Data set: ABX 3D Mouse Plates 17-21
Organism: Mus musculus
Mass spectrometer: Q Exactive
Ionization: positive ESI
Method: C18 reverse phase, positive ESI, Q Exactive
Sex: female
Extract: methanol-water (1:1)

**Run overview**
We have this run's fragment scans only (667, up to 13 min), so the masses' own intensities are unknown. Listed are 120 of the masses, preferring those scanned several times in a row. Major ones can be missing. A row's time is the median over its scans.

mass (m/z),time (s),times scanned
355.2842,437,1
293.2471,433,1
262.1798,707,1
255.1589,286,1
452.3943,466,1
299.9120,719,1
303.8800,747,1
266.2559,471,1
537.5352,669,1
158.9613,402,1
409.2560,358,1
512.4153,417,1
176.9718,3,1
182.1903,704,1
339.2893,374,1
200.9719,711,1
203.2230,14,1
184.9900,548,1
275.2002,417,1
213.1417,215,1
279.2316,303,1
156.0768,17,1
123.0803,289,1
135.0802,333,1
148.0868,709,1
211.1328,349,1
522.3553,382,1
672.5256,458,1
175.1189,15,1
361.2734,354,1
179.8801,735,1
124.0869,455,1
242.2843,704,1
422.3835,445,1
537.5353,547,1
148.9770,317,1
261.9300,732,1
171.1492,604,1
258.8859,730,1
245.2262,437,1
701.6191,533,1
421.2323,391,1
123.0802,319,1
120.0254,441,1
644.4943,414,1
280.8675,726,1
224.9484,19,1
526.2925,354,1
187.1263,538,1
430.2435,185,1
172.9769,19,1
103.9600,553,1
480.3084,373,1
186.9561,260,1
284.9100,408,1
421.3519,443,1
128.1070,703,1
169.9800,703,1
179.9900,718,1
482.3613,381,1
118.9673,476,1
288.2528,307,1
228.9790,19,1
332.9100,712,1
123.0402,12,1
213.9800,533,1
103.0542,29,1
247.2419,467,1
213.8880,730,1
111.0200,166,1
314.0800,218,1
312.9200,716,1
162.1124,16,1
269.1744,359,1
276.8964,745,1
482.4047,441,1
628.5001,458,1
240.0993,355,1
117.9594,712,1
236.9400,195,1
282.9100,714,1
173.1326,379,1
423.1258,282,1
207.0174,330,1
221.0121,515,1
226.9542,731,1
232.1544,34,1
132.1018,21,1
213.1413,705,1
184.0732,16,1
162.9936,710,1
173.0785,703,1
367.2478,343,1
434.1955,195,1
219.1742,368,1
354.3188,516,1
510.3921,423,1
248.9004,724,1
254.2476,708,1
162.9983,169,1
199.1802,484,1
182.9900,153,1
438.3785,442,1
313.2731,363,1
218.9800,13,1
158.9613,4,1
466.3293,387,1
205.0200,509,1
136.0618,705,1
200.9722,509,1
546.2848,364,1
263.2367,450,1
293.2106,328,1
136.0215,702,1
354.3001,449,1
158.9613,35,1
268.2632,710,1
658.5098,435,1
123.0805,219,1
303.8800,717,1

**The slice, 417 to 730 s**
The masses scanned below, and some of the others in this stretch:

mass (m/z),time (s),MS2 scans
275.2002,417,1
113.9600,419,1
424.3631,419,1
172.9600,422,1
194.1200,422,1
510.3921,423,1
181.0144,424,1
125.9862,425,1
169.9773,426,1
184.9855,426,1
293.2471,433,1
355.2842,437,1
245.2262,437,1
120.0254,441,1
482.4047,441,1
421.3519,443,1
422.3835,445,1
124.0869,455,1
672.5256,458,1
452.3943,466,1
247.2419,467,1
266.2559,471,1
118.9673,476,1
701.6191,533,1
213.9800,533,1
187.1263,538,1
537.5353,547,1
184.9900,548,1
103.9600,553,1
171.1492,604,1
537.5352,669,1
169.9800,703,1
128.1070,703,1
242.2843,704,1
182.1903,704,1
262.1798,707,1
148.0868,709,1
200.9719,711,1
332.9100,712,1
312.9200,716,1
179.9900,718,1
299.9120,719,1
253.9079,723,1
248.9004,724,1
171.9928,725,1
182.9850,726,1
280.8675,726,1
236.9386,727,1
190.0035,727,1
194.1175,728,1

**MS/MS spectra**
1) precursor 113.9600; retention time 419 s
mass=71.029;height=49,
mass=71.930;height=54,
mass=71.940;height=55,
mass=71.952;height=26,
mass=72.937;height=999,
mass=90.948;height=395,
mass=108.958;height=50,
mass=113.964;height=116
Reads as inorganic or metal-containing ion. Estimated probability 0.80.

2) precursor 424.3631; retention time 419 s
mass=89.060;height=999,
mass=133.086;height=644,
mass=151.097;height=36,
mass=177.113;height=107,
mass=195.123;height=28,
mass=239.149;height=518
[M+NH4]+ of C22H46O6; probably Laureth-5, CCCCCCCCCCCCOCCOCCOCCOCCOCCO or a near isomer. Estimated probability 0.78. Likely class: Organooxygen compounds.
Peaks: 239.149 C10H23O6+ (loss of C12H27N)
Possible structures for C22H46O6 [M+NH4]+ (probability): Laureth-5, CCCCCCCCCCCCOCCOCCOCCOCCOCCO, p=49% | CCCCCCCCCCC(C)OCCOCCOCCOCCOCCO, p=17% | CCCCCCCCCC(CC)OCCOCCOCCOCCOCCO, p=9% | CCCCCCCC(CCCC)OCCOCCOCCOCCOCCO, p=4% | other, p=21%

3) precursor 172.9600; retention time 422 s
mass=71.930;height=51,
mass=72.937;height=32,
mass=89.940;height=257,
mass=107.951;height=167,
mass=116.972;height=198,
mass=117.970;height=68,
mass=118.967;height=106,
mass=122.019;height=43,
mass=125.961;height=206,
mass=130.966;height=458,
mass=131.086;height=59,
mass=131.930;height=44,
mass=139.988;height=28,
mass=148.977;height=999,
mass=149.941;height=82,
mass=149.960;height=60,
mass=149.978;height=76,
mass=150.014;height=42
Reads as inorganic or metal-containing ion. Estimated probability 0.80.

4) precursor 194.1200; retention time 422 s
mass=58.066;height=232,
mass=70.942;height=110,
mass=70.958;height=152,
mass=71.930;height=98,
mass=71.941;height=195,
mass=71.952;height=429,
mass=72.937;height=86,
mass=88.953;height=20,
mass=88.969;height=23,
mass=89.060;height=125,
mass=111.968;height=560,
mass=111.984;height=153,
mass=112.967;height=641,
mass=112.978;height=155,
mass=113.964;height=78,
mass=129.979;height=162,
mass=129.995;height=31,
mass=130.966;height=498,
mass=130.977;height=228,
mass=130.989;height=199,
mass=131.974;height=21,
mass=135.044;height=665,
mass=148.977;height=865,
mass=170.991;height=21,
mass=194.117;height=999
C11H16NO2+; most likely C11H15NO2 as [M+H]+. No structure assigned. Much of the strong signal is not assigned to this ion.

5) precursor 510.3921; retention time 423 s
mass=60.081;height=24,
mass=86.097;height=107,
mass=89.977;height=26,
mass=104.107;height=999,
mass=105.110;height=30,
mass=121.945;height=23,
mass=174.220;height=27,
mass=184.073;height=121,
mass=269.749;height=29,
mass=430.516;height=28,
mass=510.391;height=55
C26H57NO6P+; most likely C26H56NO6P as [M+H]+. No structure assigned. Estimated probability 0.97. Likely class: Glycerophospholipids.
Peaks: 86.097 C5H12N+ | 104.107 C5H14NO+ | 184.073 C5H15NO4P+ | 510.391 C26H57NO6P+ (precursor)

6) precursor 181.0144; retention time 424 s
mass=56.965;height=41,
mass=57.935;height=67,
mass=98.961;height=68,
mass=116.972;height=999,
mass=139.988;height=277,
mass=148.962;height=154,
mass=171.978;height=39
Reads as inorganic or metal-containing ion. Estimated probability 0.80.

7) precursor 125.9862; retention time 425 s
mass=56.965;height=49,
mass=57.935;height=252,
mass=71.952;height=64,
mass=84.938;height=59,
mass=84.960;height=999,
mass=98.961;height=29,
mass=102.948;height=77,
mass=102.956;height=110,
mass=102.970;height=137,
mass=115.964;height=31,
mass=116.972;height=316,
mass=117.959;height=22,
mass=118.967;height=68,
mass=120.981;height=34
Reads as inorganic or metal-containing ion. Estimated probability 0.80.

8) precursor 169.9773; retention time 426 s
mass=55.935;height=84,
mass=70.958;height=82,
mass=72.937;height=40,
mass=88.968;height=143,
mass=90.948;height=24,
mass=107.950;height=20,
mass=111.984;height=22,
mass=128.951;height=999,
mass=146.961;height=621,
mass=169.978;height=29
Reads as inorganic or metal-containing ion. Estimated probability 0.80.

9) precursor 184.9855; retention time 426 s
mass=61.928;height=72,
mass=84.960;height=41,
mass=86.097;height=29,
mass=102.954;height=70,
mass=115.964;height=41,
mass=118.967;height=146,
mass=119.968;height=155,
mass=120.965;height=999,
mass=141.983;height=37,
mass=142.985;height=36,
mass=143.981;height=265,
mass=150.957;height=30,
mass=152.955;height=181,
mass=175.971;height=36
Reads as inorganic or metal-containing ion. Estimated probability 0.80.

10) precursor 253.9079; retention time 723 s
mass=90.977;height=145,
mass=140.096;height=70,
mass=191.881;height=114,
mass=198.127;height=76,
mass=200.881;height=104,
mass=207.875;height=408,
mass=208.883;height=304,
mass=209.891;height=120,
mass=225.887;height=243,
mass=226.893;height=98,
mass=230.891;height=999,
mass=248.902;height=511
Reads as inorganic or metal-containing ion. Estimated probability 0.80.

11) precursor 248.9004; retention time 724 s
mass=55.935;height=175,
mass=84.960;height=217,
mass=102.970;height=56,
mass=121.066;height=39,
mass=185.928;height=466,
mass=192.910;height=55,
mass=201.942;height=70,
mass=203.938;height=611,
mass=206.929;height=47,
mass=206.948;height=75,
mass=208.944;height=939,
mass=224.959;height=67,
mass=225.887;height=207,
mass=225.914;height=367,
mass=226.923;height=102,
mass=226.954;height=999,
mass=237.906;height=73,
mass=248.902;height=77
Reads as inorganic or metal-containing ion. Estimated probability 0.80.

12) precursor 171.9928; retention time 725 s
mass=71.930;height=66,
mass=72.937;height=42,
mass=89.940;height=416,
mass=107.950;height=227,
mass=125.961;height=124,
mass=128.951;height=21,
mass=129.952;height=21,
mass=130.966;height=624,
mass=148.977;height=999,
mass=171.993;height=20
Reads as inorganic or metal-containing ion. Estimated probability 0.80.

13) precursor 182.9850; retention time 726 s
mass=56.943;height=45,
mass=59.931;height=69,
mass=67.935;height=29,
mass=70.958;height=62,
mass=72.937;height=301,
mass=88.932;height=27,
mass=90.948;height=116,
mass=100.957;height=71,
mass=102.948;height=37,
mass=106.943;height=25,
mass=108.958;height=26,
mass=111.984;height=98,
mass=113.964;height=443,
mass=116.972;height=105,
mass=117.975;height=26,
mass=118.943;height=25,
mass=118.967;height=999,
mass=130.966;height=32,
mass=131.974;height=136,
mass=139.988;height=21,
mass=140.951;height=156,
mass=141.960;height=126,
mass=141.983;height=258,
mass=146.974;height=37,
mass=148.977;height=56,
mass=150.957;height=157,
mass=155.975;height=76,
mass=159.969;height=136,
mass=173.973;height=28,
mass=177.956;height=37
Reads as inorganic or metal-containing ion. Estimated probability 0.80.

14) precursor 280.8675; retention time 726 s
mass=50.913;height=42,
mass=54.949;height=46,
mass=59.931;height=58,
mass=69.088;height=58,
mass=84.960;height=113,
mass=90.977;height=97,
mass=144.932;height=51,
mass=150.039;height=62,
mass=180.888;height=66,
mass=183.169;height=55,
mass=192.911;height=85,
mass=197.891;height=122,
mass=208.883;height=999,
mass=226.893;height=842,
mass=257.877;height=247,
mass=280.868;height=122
Reads as inorganic or metal-containing ion. Estimated probability 0.80.

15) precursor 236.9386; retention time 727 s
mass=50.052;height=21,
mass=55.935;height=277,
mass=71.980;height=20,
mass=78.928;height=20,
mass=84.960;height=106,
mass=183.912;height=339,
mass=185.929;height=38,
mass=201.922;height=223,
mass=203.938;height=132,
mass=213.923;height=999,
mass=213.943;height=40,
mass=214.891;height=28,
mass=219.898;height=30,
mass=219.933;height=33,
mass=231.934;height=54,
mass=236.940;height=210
Reads as inorganic or metal-containing ion. Estimated probability 0.80.

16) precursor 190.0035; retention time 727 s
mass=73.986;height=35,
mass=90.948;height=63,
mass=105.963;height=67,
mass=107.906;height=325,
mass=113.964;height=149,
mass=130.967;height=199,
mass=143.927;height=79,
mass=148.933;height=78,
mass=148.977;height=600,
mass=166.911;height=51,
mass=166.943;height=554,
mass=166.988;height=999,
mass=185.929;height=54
Reads as inorganic or metal-containing ion. Estimated probability 0.80.

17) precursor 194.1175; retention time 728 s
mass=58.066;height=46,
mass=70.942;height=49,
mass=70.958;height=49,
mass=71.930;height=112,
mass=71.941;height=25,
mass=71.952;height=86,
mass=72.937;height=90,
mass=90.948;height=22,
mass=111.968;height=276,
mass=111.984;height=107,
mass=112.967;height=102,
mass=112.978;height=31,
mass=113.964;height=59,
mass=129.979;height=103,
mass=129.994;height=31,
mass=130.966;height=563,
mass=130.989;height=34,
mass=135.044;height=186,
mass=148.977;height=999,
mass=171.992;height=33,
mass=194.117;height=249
Best ion formula, uncertain: C11H16NO2+. Much of the strong signal is not assigned to this ion.

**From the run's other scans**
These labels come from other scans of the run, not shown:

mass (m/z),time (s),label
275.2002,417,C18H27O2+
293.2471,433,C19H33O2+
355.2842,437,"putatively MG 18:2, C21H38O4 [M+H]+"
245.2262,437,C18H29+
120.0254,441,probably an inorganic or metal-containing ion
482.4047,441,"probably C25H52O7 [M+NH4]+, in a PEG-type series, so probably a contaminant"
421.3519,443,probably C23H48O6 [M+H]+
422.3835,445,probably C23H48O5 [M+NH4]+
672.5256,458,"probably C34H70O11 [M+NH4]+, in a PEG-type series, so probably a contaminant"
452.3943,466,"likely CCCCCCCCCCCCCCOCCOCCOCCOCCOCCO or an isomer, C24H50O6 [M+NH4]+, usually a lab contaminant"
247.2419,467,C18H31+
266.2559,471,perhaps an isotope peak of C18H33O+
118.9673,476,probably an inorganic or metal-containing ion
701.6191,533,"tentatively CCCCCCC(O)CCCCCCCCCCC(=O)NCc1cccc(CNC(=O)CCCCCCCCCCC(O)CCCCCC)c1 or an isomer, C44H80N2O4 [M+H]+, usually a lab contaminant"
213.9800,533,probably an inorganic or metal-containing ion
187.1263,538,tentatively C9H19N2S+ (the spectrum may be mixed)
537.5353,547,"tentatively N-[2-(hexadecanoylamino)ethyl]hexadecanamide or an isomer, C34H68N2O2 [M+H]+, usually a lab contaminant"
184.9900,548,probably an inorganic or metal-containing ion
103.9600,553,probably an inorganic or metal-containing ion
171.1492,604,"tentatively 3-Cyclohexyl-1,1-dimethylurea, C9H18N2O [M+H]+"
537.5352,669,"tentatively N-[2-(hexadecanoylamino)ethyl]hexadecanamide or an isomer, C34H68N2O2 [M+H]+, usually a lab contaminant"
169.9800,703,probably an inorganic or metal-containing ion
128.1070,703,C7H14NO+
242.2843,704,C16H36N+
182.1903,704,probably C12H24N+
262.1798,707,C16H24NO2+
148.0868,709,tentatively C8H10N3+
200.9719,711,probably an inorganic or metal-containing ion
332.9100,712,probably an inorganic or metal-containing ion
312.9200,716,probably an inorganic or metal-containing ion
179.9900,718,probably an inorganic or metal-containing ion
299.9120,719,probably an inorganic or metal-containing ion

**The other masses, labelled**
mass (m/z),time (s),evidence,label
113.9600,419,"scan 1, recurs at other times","probably an inorganic or metal-containing ion (perhaps background, or a peak's tail)"
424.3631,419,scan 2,"likely Laureth-5 or an isomer, C22H46O6 [M+NH4]+, usually a lab contaminant"
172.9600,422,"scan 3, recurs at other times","probably an inorganic or metal-containing ion (perhaps background, or a peak's tail)"
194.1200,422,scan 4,probably C11H15NO2 [M+H]+ (the spectrum may be mixed)
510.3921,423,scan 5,probably C26H56NO6P [M+H]+
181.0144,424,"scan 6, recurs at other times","probably an inorganic or metal-containing ion (perhaps background, or a peak's tail)"
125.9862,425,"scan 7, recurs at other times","probably an inorganic or metal-containing ion (perhaps background, or a peak's tail)"
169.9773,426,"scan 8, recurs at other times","probably an inorganic or metal-containing ion (perhaps background, or a peak's tail)"
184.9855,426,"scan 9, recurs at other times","probably an inorganic or metal-containing ion (perhaps background, or a peak's tail)"
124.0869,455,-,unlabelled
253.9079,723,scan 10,probably an inorganic or metal-containing ion
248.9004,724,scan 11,probably an inorganic or metal-containing ion
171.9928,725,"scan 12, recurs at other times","probably an inorganic or metal-containing ion (perhaps background, or a peak's tail)"
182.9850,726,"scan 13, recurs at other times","probably an inorganic or metal-containing ion (perhaps background, or a peak's tail)"
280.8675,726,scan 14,probably an inorganic or metal-containing ion
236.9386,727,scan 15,probably an inorganic or metal-containing ion
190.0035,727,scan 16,probably an inorganic or metal-containing ion
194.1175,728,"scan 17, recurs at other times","tentatively C11H16NO2+ (the spectrum may be mixed) (perhaps background, or a peak's tail)"